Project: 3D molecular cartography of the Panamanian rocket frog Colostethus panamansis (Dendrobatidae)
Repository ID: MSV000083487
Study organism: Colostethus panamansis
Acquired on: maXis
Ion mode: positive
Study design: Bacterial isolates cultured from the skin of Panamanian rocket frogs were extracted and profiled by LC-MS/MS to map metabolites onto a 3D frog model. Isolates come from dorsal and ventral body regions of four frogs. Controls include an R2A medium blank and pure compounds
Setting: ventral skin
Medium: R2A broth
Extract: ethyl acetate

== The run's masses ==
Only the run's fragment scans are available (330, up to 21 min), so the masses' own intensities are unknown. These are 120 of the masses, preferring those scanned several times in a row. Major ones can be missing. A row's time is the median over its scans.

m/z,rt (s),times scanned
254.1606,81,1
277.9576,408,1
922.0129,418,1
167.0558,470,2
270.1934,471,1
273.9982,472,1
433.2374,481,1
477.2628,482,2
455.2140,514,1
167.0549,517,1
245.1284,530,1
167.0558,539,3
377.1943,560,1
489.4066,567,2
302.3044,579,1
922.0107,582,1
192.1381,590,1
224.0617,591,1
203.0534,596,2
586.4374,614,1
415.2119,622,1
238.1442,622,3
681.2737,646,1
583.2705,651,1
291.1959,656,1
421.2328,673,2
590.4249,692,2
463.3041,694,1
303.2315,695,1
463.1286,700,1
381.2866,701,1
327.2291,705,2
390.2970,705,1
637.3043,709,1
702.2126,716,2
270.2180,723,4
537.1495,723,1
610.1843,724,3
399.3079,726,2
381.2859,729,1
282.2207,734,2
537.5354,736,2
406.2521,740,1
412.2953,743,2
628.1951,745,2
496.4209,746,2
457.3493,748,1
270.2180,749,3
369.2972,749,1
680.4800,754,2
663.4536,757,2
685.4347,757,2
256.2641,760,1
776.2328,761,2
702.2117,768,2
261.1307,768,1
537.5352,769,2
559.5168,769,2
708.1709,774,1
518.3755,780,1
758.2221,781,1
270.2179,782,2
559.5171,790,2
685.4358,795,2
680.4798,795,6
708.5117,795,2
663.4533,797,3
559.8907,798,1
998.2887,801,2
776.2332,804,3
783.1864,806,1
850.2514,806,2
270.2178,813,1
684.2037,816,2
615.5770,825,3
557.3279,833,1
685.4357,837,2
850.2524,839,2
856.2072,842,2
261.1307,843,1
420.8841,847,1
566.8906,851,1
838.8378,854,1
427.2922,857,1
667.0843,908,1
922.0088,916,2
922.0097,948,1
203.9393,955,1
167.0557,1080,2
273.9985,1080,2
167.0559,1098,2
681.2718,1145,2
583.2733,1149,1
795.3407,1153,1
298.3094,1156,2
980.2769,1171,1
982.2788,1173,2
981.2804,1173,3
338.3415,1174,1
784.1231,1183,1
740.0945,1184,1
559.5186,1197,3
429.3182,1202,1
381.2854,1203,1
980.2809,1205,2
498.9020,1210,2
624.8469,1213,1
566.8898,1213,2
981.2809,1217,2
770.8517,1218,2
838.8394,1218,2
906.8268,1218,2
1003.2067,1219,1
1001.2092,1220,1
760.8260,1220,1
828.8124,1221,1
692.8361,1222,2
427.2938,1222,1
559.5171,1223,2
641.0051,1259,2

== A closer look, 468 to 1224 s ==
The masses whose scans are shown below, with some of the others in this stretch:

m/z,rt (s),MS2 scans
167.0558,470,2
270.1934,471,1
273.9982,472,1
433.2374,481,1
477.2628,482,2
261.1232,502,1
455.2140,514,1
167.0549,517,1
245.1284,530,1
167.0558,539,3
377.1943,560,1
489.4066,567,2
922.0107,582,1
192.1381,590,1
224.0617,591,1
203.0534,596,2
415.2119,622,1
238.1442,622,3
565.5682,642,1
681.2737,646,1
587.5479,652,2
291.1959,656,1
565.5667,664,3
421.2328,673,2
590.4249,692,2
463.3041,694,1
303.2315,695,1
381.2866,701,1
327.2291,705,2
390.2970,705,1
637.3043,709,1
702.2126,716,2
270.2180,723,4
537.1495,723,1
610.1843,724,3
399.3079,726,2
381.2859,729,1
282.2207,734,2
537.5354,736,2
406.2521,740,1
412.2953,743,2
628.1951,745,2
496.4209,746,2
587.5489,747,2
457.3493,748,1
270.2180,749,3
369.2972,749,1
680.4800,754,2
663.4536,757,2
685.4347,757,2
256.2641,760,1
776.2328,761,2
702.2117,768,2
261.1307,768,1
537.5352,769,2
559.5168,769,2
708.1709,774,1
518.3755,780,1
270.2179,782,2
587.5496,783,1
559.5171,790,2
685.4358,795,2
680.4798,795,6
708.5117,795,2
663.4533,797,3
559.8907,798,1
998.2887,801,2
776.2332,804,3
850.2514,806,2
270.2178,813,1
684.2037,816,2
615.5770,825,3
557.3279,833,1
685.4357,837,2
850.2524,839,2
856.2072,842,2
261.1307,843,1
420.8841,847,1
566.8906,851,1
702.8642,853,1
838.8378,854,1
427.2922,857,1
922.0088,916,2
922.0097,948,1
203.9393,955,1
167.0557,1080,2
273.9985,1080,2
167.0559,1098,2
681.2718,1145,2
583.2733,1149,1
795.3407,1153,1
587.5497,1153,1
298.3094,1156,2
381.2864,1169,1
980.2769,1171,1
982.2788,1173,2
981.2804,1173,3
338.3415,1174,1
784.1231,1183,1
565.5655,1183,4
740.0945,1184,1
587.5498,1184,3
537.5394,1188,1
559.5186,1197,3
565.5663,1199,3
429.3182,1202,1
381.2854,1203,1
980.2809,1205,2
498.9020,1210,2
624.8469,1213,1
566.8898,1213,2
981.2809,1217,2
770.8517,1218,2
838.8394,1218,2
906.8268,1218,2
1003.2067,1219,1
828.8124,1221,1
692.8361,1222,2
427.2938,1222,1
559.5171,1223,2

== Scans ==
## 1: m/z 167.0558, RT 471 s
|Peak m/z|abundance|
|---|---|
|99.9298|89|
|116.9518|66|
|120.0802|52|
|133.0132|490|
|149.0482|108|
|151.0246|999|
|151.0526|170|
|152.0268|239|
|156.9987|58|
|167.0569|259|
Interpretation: Tentative composition C5H11O6+. A better scan would help confirm this. Confidence 0.83.
Structure candidates for C5H10O6 [M+H]+, most likely first:
Xylonic acid, O=C(O)C(O)C(O)C(O)CO, p=0.25
Xylan,Birch, OC1OC(O)C(O)C(O)C1O, p=0.03
not listed, p=0.72
Peak formulas, by exact mass:
167.0569 C5H11O6+ precursor
151.0246 C4H7O6+ (loss of CH4)
133.0132 C4H5O5+

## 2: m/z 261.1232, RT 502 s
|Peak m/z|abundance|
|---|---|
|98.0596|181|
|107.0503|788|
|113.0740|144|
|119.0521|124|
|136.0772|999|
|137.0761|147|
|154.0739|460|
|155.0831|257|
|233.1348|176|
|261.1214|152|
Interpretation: C14H16N2O3, [M+H]+: cyclo(tyrosyl-prolyl) or an isomer (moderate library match). O=C1C(Cc2ccc(O)cc2)N=C(O)C2CCCN12.
Peak formulas, by exact mass:
261.1214 C14H17N2O3+ precursor
155.0831 C7H11N2O2+
136.0772 C8H10NO+
107.0503 C7H7O+
98.0596 C5H8NO+

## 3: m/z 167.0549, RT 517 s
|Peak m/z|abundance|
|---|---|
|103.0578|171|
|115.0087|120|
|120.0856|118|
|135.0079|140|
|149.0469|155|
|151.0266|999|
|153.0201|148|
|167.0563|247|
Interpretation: Tentative composition C5H11O6+. A better scan would help confirm this. Some main peaks are unassigned, so the spectrum may be mixed.

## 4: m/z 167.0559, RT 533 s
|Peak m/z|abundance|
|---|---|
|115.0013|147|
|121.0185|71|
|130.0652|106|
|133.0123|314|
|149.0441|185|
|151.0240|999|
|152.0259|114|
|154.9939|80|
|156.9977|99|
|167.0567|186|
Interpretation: Tentative composition C5H11O6+. A better scan would help confirm this. Confidence 0.82.
Peak formulas, by exact mass:
167.0567 C5H11O6+ precursor
151.0240 C4H7O6+ (loss of CH4)
149.0441 C5H9O5+ (loss of H2O)
133.0123 C4H5O5+
115.0013 C4H3O4+

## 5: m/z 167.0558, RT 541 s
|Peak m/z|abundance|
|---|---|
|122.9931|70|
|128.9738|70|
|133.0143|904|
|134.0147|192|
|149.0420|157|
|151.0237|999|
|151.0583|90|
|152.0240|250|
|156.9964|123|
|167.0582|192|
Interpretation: Ion C5H11O6+, likely [M+H]+ of C5H10O6; structure open. A better scan would help confirm this. Confidence 0.75.
Peak formulas, by exact mass:
151.0237 C4H7O6+ (loss of CH4)
133.0143 C4H5O5+

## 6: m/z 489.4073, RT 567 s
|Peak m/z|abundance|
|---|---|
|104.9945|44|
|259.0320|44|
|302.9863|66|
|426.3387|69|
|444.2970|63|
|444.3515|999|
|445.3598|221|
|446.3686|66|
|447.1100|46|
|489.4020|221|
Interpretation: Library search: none. Formula candidates: C30H53N2O3+ 0.09. Mass differences fit C2H7N to 444.3515.

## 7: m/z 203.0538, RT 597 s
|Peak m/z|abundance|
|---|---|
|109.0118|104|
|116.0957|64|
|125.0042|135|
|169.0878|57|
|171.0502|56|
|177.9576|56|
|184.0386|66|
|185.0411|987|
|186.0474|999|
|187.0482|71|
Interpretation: Ion formula C12H11OS+; adduct and structure open. A better scan would help confirm this. Confidence 0.98.
Peak formulas, by exact mass:
185.0411 C12H9S+ (loss of H2O)
125.0042 C6H5OS+ (loss of C6H6)
109.0118 C6H5S+ (loss of C6H6O)

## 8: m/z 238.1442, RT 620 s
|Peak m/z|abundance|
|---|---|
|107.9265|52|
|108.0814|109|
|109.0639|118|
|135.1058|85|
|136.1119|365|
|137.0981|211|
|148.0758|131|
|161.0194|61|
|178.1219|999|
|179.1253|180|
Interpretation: Ion C13H20NO3+, likely [M+H]+ of C13H19NO3; structure open. Confidence 0.83.
Peak formulas, by exact mass:
178.1219 C11H16NO+ (loss of C2H4O2)
148.0758 C9H10NO+ (loss of C4H10O2)
136.1119 C9H14N+
109.0639 C7H9O+
108.0814 C7H10N+

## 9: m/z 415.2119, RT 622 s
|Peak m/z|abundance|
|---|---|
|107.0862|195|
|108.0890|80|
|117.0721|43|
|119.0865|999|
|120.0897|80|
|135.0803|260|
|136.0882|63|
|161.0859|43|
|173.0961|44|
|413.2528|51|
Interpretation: Ion formula C24H31O6+; adduct and structure open. Confidence 0.93.
Peak formulas, by exact mass:
173.0961 C12H13O+
135.0803 C9H11O+
119.0865 C9H11+
107.0862 C8H11+

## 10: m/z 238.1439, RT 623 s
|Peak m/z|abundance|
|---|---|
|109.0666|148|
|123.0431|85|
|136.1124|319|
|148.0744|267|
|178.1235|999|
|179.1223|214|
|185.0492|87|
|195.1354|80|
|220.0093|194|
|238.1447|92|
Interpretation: Tentative composition C13H20NO3+. Confidence 0.59.
Peak formulas, by exact mass:
238.1447 C13H20NO3+ precursor
178.1235 C11H16NO+ (loss of C2H4O2)
148.0744 C9H10NO+ (loss of C4H10O2)
136.1124 C9H14N+
123.0431 C7H7O2+
109.0666 C7H9O+

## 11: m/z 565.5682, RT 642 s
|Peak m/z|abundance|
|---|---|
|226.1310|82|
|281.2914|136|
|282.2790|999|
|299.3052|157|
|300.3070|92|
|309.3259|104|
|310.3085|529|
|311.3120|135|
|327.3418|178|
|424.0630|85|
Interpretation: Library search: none. Formula candidates: C36H73N2O2+ 0.30.

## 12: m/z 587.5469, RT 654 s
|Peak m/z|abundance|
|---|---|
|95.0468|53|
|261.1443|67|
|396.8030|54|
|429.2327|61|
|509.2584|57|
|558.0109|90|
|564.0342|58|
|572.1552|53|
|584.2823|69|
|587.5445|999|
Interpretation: Ion formula C36H72N2NaO2+; adduct and structure open. This ion alone may not settle the call.

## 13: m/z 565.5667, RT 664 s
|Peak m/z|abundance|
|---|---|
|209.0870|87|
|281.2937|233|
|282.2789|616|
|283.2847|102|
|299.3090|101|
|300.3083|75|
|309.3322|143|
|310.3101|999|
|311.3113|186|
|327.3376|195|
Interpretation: Ion C36H73N2O2+, likely [M+H]+ of C36H72N2O2; structure open. Confidence 0.94.
Structure candidates for C36H72N2O2 [M+H]+, most likely first:
N-[2-(hexadecanoylamino)ethyl]octadecanamide, CCCCCCCCCCCCCCCCCC(=O)NCCNC(=O)CCCCCCCCCCCCCCC, p=0.54
not listed, p=0.46
Peak formulas, by exact mass:
327.3376 C20H43N2O+
310.3101 C20H40NO+
299.3090 C18H39N2O+
282.2789 C18H36NO+
281.2937 C18H37N2+

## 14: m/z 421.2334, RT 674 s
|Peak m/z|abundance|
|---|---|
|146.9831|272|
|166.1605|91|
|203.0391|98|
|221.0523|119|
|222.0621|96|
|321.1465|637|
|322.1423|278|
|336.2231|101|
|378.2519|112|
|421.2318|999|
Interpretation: [M+Na]+ of C18H39O7P; best candidate, uncertain: Tri(butoxyethyl)phosphate, CCCCOCCOP(=O)(OCCOCCCC)OCCOCCCC.

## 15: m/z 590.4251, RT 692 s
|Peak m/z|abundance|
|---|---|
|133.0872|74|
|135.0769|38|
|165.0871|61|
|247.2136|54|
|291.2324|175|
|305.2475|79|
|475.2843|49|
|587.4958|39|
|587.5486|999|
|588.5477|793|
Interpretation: Tentative composition C31H60NO9+. A better scan would help confirm this. Some main peaks are unassigned, so the spectrum may be mixed.

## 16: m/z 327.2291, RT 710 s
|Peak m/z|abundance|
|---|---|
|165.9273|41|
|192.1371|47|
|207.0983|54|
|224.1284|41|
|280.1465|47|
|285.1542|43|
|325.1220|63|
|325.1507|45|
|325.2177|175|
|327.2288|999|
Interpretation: Tentative composition C20H32NaO2+. This ion alone may not settle the call.

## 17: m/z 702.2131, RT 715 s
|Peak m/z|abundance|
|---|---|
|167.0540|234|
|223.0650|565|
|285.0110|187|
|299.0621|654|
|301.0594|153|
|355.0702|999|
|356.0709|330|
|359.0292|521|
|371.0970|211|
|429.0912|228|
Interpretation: Likely siloxane background ion. Confidence 0.95.

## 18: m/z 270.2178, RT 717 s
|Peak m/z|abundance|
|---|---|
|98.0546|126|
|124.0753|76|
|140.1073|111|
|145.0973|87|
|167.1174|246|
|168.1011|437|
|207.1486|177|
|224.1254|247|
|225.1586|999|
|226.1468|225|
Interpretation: Tentative composition C14H28N3O2+. Confidence 0.86.
Peak formulas, by exact mass:
225.1586 C12H21N2O2+ (loss of C2H7N)
207.1486 C12H19N2O+
168.1011 C9H14NO2+
167.1174 C9H15N2O+
145.0973 C6H13N2O2+
140.1073 C8H14NO+
124.0753 C7H10NO+

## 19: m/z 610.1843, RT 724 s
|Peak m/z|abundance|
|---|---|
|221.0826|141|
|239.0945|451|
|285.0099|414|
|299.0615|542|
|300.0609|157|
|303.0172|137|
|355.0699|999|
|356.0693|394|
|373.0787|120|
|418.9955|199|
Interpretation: Likely siloxane background ion. Confidence 0.95.

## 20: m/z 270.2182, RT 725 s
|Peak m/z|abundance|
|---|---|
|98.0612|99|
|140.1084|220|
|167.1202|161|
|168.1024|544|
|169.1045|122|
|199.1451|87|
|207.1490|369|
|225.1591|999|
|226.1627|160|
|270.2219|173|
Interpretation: Ion C14H28N3O2+, likely [M+H]+ of C14H27N3O2; structure open. Confidence 0.86.
Peak formulas, by exact mass:
225.1591 C12H21N2O2+ (loss of C2H7N)
207.1490 C12H19N2O+
199.1451 C10H19N2O2+ (loss of C4H9N)
168.1024 C9H14NO2+
140.1084 C8H14NO+
98.0612 C5H8NO+

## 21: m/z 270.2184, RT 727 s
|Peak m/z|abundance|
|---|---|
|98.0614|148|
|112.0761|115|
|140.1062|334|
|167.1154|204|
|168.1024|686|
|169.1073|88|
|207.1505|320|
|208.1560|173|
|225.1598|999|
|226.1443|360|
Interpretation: Ion C14H28N3O2+, likely [M+H]+ of C14H27N3O2; structure open. Confidence 0.85.
Peak formulas, by exact mass:
225.1598 C12H21N2O2+ (loss of C2H7N)
207.1505 C12H19N2O+
168.1024 C9H14NO2+
140.1062 C8H14NO+
112.0761 C6H10NO+
98.0614 C5H8NO+

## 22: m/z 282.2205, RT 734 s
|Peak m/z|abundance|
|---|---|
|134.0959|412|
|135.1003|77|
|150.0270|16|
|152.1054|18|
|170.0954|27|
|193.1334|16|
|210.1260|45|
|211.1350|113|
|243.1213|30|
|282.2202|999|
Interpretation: Ion C20H28N+, likely [M+H]+ of C20H27N; structure open. A better scan would help confirm this. Confidence 0.77.
Structure candidates for C20H27N [M+H]+, most likely first:
N-phenyl-4-(2,4,4-trimethylpentan-2-yl)aniline, CC(C)(C)CC(C)(C)c1ccc(Nc2ccccc2)cc1, p=0.28
DBDPA, CC(C)(C)c1ccc(Nc2ccc(C(C)(C)C)cc2)cc1, p=0.17
not listed, p=0.55
Peak formulas, by exact mass:
282.2202 C20H28N+ precursor
210.1260 C15H16N+ (loss of C5H12)
170.0954 C12H12N+
134.0959 C9H12N+

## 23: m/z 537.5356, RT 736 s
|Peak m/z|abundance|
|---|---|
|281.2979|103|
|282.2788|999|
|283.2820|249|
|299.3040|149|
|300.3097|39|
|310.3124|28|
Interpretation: Tentatively N-[2-(hexadecanoylamino)ethyl]hexadecanamide, CCCCCCCCCCCCCCCC(=O)NCCNC(=O)CCCCCCCCCCCCCCC or a related isomer (C34H68N2O2, [M+H]+). Confidence 0.66. Likely class: Fatty Acyls.
Peak formulas, by exact mass:
299.3040 C18H39N2O+
282.2788 C18H36NO+
281.2979 C18H37N2+

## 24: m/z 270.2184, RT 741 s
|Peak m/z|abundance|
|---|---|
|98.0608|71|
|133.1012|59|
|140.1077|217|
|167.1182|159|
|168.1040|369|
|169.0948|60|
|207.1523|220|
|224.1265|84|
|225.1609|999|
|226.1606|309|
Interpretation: Tentative composition C14H28N3O2+. A better scan would help confirm this. Confidence 0.85.
Peak formulas, by exact mass:
225.1609 C12H21N2O2+ (loss of C2H7N)
167.1182 C9H15N2O+
140.1077 C8H14NO+
133.1012 C10H13+
98.0608 C5H8NO+

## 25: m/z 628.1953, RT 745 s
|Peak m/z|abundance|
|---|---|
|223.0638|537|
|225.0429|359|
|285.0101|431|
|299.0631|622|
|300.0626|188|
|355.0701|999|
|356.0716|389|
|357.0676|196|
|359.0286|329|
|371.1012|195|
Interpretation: Likely siloxane background ion. Confidence 0.95.

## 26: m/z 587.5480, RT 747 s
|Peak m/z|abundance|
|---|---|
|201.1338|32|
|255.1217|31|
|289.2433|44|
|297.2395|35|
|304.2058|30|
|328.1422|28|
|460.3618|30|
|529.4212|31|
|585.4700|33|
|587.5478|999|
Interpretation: Ion formula C36H72N2NaO2+; adduct and structure open. This ion alone may not settle the call.

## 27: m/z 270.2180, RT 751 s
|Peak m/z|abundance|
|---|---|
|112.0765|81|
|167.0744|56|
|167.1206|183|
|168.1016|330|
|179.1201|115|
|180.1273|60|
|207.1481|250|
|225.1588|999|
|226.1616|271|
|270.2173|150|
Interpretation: Tentative composition C14H28N3O2+. Confidence 0.51.
Peak formulas, by exact mass:
270.2173 C14H28N3O2+ precursor
225.1588 C12H21N2O2+ (loss of C2H7N)
207.1481 C12H19N2O+
168.1016 C9H14NO2+
112.0765 C6H10NO+

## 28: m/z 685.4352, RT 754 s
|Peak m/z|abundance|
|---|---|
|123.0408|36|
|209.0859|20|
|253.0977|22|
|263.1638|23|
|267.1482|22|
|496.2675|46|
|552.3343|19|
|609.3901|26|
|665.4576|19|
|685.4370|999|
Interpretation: Tentative composition C42H63NaO4P+. This ion alone may not settle the call.

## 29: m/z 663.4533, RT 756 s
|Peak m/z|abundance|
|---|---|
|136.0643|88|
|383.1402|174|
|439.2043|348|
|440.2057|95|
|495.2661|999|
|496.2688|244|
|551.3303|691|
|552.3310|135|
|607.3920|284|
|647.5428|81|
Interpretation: C42H63O4P, [M+H]+: Tris(2,4-di-tert-butylphenyl)phosphate or an isomer (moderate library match). c1(C(C)(C)C)ccc(OP(=O)(Oc2ccc(C(C)(C)C)cc2C(C)(C)C)Oc2ccc(C(C)(C)C)cc2C(C)(C)C)c(C(C)(C)C)c1.
Peak formulas, by exact mass:
607.3920 C38H56O4P+ (loss of C4H8)
551.3303 C34H48O4P+
495.2661 C30H40O4P+
439.2043 C26H32O4P+
383.1402 C22H24O4P+

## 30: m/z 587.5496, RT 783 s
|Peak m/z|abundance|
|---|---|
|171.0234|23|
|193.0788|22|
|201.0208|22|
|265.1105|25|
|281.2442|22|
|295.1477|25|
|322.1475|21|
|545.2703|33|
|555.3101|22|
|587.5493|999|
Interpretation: Ion formula C36H72N2NaO2+; adduct and structure open. This ion alone may not settle the call.

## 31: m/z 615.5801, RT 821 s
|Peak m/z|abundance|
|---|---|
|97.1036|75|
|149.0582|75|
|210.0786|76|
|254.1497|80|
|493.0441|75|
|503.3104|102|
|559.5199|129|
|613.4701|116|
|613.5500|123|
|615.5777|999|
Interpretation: Ion formula C38H76N2NaO2+; adduct and structure open. This ion alone may not settle the call.

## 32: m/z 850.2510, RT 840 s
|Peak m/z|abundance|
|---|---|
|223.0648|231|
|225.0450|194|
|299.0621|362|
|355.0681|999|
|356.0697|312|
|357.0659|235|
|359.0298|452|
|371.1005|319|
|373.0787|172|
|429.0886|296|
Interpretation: Likely siloxane background ion. Confidence 0.95.

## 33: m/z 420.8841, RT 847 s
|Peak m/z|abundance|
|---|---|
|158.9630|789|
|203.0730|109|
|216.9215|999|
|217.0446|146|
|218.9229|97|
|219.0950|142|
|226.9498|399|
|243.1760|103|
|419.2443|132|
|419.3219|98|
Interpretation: Likely inorganic or metal-containing ion. A better scan would help confirm this. Confidence 0.62.

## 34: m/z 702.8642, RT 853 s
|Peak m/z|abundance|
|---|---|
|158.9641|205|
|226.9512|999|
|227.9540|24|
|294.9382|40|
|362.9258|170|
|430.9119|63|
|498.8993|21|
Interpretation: Likely salt cluster ion. A better scan would help confirm this. Confidence 0.56.

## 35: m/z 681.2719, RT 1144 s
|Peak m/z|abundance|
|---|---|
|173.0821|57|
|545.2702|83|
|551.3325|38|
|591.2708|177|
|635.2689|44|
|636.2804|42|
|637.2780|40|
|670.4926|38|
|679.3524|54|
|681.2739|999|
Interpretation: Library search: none. No confident formula. Mass differences fit CO2 to 637.2780, CH2O2 to 635.2689.

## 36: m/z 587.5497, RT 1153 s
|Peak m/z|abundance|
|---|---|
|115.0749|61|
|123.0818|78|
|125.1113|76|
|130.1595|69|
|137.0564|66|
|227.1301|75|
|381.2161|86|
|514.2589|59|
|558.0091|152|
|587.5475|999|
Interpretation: Ion formula C36H72N2NaO2+; adduct and structure open. This ion alone may not settle the call.

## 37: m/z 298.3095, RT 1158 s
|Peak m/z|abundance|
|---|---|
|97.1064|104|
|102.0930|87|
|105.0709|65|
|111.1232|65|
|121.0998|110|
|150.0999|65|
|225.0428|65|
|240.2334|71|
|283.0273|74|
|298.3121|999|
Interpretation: Tentative composition C19H40NO+.

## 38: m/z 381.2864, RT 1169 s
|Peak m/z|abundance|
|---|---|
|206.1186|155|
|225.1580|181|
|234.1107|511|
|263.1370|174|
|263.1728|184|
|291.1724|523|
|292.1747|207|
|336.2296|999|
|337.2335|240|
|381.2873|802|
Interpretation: Ion C20H37N4O3+, likely [M+H]+ of C20H36N4O3; structure open. A better scan would help confirm this. Confidence 0.75.
Peak formulas, by exact mass:
381.2873 C20H37N4O3+ precursor
336.2296 C18H30N3O3+ (loss of C2H7N)
263.1728 C15H23N2O2+
225.1580 C12H21N2O2+
206.1186 C12H16NO2+

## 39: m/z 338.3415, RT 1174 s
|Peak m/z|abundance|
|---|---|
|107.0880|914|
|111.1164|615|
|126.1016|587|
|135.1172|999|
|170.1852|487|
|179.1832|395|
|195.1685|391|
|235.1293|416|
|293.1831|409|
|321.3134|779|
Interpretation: Tentative composition C22H44NO+. Some main peaks are unassigned, so the spectrum may be mixed.

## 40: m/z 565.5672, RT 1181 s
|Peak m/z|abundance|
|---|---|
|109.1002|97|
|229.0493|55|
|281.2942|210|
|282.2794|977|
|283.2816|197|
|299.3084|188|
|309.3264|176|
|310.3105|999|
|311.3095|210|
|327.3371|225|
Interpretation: Tentatively N-[2-(hexadecanoylamino)ethyl]octadecanamide, CCCCCCCCCCCCCCCCCC(=O)NCCNC(=O)CCCCCCCCCCCCCCC or a related isomer (C36H72N2O2, [M+H]+). Confidence 0.52.
Structure candidates for C36H72N2O2 [M+H]+, most likely first:
N-[2-(hexadecanoylamino)ethyl]octadecanamide, CCCCCCCCCCCCCCCCCC(=O)NCCNC(=O)CCCCCCCCCCCCCCC, p=0.42
not listed, p=0.58
Peak formulas, by exact mass:
327.3371 C20H43N2O+
310.3105 C20H40NO+
309.3264 C20H41N2+
299.3084 C18H39N2O+
282.2794 C18H36NO+
281.2942 C18H37N2+
109.1002 C8H13+

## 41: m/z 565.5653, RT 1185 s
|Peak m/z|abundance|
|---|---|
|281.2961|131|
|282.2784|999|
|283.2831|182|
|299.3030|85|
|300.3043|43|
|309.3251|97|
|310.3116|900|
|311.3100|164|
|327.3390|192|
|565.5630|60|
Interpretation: Tentatively N-[2-(hexadecanoylamino)ethyl]octadecanamide, CCCCCCCCCCCCCCCCCC(=O)NCCNC(=O)CCCCCCCCCCCCCCC or a related isomer (C36H72N2O2, [M+H]+). Confidence 0.52.
Structure candidates for C36H72N2O2 [M+H]+, most likely first:
N-[2-(hexadecanoylamino)ethyl]octadecanamide, CCCCCCCCCCCCCCCCCC(=O)NCCNC(=O)CCCCCCCCCCCCCCC, p=0.41
not listed, p=0.59
Peak formulas, by exact mass:
565.5630 C36H73N2O2+ precursor
327.3390 C20H43N2O+
310.3116 C20H40NO+
309.3251 C20H41N2+
299.3030 C18H39N2O+
282.2784 C18H36NO+
281.2961 C18H37N2+

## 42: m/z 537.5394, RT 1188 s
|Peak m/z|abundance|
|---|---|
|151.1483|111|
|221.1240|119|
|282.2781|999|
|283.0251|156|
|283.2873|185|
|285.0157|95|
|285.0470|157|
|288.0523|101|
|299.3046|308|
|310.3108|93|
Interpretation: Tentative composition C34H69N2O2+. Confidence 0.58.
Structure candidates for C34H68N2O2 [M+H]+, most likely first:
N-[2-(hexadecanoylamino)ethyl]hexadecanamide, CCCCCCCCCCCCCCCC(=O)NCCNC(=O)CCCCCCCCCCCCCCC, p=0.38
not listed, p=0.62
Peak formulas, by exact mass:
310.3108 C20H40NO+
299.3046 C18H39N2O+
282.2781 C18H36NO+
151.1483 C11H19+

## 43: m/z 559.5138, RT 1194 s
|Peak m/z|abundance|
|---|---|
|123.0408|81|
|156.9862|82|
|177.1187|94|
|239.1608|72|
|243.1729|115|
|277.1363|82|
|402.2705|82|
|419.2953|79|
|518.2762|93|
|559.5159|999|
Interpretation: Tentative composition C34H68N2NaO2+. This ion alone may not settle the call.

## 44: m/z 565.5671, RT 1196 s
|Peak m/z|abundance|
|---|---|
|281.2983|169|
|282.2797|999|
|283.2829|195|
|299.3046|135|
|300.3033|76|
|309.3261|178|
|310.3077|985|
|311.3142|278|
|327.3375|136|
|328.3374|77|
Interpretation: Tentatively N-[2-(hexadecanoylamino)ethyl]octadecanamide, CCCCCCCCCCCCCCCCCC(=O)NCCNC(=O)CCCCCCCCCCCCCCC or a related isomer (C36H72N2O2, [M+H]+). Confidence 0.52.
Structure candidates for C36H72N2O2 [M+H]+, most likely first:
N-[2-(hexadecanoylamino)ethyl]octadecanamide, CCCCCCCCCCCCCCCCCC(=O)NCCNC(=O)CCCCCCCCCCCCCCC, p=0.42
not listed, p=0.58
Peak formulas, by exact mass:
327.3375 C20H43N2O+
310.3077 C20H40NO+
309.3261 C20H41N2+
299.3046 C18H39N2O+
282.2797 C18H36NO+
281.2983 C18H37N2+

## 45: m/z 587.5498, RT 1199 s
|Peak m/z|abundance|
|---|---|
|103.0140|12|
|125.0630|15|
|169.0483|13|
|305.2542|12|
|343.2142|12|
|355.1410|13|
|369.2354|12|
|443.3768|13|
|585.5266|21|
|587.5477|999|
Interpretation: Ion formula C36H72N2NaO2+; adduct and structure open. This ion alone may not settle the call.

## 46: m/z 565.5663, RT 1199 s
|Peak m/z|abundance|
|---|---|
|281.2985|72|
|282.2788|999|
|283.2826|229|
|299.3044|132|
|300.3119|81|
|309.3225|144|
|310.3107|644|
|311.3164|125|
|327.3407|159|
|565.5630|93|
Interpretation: Tentatively N-[2-(hexadecanoylamino)ethyl]octadecanamide, CCCCCCCCCCCCCCCCCC(=O)NCCNC(=O)CCCCCCCCCCCCCCC or a related isomer (C36H72N2O2, [M+H]+). Confidence 0.52.
Structure candidates for C36H72N2O2 [M+H]+, most likely first:
N-[2-(hexadecanoylamino)ethyl]octadecanamide, CCCCCCCCCCCCCCCCCC(=O)NCCNC(=O)CCCCCCCCCCCCCCC, p=0.42
not listed, p=0.58
Peak formulas, by exact mass:
565.5630 C36H73N2O2+ precursor
327.3407 C20H43N2O+
310.3107 C20H40NO+
299.3044 C18H39N2O+
282.2788 C18H36NO+
281.2985 C18H37N2+

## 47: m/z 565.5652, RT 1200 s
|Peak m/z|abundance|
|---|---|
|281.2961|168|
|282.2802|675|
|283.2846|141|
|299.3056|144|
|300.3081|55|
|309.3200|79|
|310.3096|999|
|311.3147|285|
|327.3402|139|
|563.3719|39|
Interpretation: Tentatively N-[2-(hexadecanoylamino)ethyl]octadecanamide, CCCCCCCCCCCCCCCCCC(=O)NCCNC(=O)CCCCCCCCCCCCCCC or a related isomer (C36H72N2O2, [M+H]+). Confidence 0.52.
Structure candidates for C36H72N2O2 [M+H]+, most likely first:
N-[2-(hexadecanoylamino)ethyl]octadecanamide, CCCCCCCCCCCCCCCCCC(=O)NCCNC(=O)CCCCCCCCCCCCCCC, p=0.42
not listed, p=0.58
Peak formulas, by exact mass:
327.3402 C20H43N2O+
310.3096 C20H40NO+
299.3056 C18H39N2O+
282.2802 C18H36NO+
281.2961 C18H37N2+

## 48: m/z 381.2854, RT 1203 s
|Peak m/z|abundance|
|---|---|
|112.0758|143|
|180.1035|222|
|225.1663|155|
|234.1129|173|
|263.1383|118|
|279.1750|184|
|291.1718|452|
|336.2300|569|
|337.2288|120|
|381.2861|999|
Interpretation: Tentative composition C20H37N4O3+. A better scan would help confirm this.

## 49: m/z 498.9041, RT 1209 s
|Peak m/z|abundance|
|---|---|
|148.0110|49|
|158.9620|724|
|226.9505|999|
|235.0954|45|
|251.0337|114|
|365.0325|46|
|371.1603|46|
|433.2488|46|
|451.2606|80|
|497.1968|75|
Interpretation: Likely salt cluster ion. A better scan would help confirm this. Confidence 0.71.

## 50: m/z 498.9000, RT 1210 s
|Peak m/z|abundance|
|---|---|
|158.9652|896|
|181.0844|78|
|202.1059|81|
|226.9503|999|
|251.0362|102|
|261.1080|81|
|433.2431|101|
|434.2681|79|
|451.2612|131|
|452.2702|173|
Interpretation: Likely salt cluster ion. A better scan would help confirm this. Confidence 0.75.

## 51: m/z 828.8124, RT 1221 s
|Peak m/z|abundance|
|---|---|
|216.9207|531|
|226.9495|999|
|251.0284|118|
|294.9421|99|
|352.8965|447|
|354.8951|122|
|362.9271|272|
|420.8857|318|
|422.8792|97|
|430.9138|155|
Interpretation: Probably not a sample metabolite as such: salt cluster ion, C11H11O22ClNa13+. Confidence 0.58.

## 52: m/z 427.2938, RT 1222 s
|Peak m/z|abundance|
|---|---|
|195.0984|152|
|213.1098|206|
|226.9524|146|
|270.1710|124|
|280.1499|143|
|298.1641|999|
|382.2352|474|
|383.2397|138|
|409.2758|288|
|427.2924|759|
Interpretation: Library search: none. No confident formula. Mass differences fit C2H7N to 382.2352.

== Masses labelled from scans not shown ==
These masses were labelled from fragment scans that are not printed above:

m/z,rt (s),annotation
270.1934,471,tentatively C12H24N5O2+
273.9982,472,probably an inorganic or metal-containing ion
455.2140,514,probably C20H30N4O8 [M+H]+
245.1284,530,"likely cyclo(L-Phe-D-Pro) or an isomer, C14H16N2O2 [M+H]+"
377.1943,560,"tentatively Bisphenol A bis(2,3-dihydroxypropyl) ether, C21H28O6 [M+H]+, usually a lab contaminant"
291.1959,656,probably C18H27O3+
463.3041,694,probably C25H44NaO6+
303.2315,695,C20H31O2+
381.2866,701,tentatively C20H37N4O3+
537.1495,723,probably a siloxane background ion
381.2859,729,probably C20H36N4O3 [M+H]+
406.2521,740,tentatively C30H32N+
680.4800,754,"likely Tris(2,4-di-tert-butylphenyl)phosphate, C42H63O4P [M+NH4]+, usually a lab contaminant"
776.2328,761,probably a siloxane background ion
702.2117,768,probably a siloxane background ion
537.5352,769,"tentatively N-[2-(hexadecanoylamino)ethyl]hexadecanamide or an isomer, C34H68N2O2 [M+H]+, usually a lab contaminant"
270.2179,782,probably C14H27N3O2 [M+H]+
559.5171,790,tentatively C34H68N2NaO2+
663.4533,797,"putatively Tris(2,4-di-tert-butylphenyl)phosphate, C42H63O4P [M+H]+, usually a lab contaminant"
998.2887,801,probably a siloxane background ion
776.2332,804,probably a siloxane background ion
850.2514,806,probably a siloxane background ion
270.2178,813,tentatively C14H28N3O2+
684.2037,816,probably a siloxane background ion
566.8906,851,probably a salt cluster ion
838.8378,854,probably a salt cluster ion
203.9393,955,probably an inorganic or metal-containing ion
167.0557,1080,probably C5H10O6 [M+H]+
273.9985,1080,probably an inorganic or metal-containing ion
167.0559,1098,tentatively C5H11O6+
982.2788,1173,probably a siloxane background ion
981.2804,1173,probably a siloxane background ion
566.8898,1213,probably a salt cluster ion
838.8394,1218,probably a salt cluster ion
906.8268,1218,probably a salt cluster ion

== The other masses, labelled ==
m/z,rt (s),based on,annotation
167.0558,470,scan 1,tentatively C5H11O6+
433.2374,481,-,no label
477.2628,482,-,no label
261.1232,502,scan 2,"tentatively cyclo(tyrosyl-prolyl) or an isomer, C14H16N2O3 [M+H]+"
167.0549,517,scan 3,tentatively C5H11O6+ (the spectrum may be mixed)
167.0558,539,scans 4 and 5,probably C5H10O6 [M+H]+
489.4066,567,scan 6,no label
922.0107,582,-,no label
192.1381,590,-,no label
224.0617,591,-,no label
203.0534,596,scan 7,probably C12H11OS+
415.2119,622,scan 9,C24H31O6+
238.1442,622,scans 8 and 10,probably C13H19NO3 [M+H]+
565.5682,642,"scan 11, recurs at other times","no label (perhaps background, or a peak's tail)"
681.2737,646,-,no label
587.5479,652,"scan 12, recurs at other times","probably C36H72N2NaO2+ (perhaps background, or a peak's tail)"
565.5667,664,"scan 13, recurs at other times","probably C36H72N2O2 [M+H]+ (perhaps background, or a peak's tail)"
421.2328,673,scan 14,"tentatively Tri(butoxyethyl)phosphate, C18H39O7P [M+Na]+, usually a lab contaminant"
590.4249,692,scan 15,tentatively C31H60NO9+ (the spectrum may be mixed)
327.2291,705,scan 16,tentatively C20H32NaO2+
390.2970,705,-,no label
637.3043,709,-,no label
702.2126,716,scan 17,probably a siloxane background ion
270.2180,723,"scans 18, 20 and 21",probably C14H27N3O2 [M+H]+
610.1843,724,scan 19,probably a siloxane background ion
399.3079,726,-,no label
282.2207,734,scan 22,probably C20H27N [M+H]+
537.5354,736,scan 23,"tentatively N-[2-(hexadecanoylamino)ethyl]hexadecanamide or an isomer, C34H68N2O2 [M+H]+, usually a lab contaminant"
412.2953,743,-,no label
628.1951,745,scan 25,probably a siloxane background ion
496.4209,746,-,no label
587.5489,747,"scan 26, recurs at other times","probably C36H72N2NaO2+ (perhaps background, or a peak's tail)"
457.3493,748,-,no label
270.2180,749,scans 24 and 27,tentatively C14H28N3O2+
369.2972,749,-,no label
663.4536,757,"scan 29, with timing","probably [M+H]+ of the molecule that gives 680.4800 (likely Tris(2,4-di-tert-butylphenyl)phosphate), usually a lab contaminant"
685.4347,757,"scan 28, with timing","probably [M+Na]+ of the molecule that gives 680.4800 (likely Tris(2,4-di-tert-butylphenyl)phosphate), usually a lab contaminant"
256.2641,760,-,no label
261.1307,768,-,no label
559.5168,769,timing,"probably [M+Na]+ of the molecule that gives 537.5352 (tentatively N-[2-(hexadecanoylamino)ethyl]hexadecanamide or an isomer), usually a lab contaminant"
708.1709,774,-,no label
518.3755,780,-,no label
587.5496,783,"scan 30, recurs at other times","probably C36H72N2NaO2+ (perhaps background, or a peak's tail)"
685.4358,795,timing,"probably [M+Na]+ of the molecule that gives 663.4533 (putatively Tris(2,4-di-tert-butylphenyl)phosphate), usually a lab contaminant"
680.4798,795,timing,"probably [M+NH4]+ of the molecule that gives 663.4533 (putatively Tris(2,4-di-tert-butylphenyl)phosphate), usually a lab contaminant"
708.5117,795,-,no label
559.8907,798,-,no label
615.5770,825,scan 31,probably C38H76N2NaO2+
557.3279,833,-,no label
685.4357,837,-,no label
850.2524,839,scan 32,probably a siloxane background ion
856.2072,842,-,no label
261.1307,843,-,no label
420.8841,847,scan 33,probably an inorganic or metal-containing ion
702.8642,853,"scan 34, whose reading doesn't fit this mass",no label
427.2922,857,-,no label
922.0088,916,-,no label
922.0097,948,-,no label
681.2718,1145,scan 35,no label
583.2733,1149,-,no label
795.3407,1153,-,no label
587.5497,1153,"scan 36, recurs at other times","probably C36H72N2NaO2+ (perhaps background, or a peak's tail)"
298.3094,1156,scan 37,tentatively C19H40NO+
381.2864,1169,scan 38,probably C20H36N4O3 [M+H]+
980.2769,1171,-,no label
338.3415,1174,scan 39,tentatively C22H44NO+ (the spectrum may be mixed)
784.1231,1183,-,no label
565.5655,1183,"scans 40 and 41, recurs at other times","tentatively N-[2-(hexadecanoylamino)ethyl]octadecanamide or an isomer, C36H72N2O2 [M+H]+, usually a lab contaminant (perhaps background, or a peak's tail)"
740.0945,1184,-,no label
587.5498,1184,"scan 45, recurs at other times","probably C36H72N2NaO2+ (perhaps background, or a peak's tail)"
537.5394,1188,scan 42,tentatively C34H69N2O2+
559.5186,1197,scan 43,tentatively C34H68N2NaO2+
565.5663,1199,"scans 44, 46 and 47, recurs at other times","tentatively N-[2-(hexadecanoylamino)ethyl]octadecanamide or an isomer, C36H72N2O2 [M+H]+, usually a lab contaminant (perhaps background, or a peak's tail)"
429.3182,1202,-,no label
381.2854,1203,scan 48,tentatively C20H37N4O3+
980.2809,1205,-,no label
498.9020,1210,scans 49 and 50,probably a salt cluster ion
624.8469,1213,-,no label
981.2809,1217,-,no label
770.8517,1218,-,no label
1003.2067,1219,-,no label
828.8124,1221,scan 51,probably a salt cluster ion
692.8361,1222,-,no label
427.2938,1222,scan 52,no label
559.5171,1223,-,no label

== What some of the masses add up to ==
- At 754 s, 3 masses probably come from one molecule, likely Tris(2,4-di-tert-butylphenyl)phosphate (C42H63O4P), usually a lab contaminant: 680.4800 [M+NH4]+, 663.4536 [M+H]+ and 685.4347 [M+Na]+.
- At 769 s, 2 masses probably come from one molecule, tentatively N-[2-(hexadecanoylamino)ethyl]hexadecanamide or an isomer (C34H68N2O2), usually a lab contaminant: 537.5352 [M+H]+ and 559.5168 [M+Na]+.
- At 797 s, 3 masses probably come from one molecule, putatively Tris(2,4-di-tert-butylphenyl)phosphate (C42H63O4P), usually a lab contaminant: 663.4533 [M+H]+, 685.4358 [M+Na]+ and 680.4798 [M+NH4]+.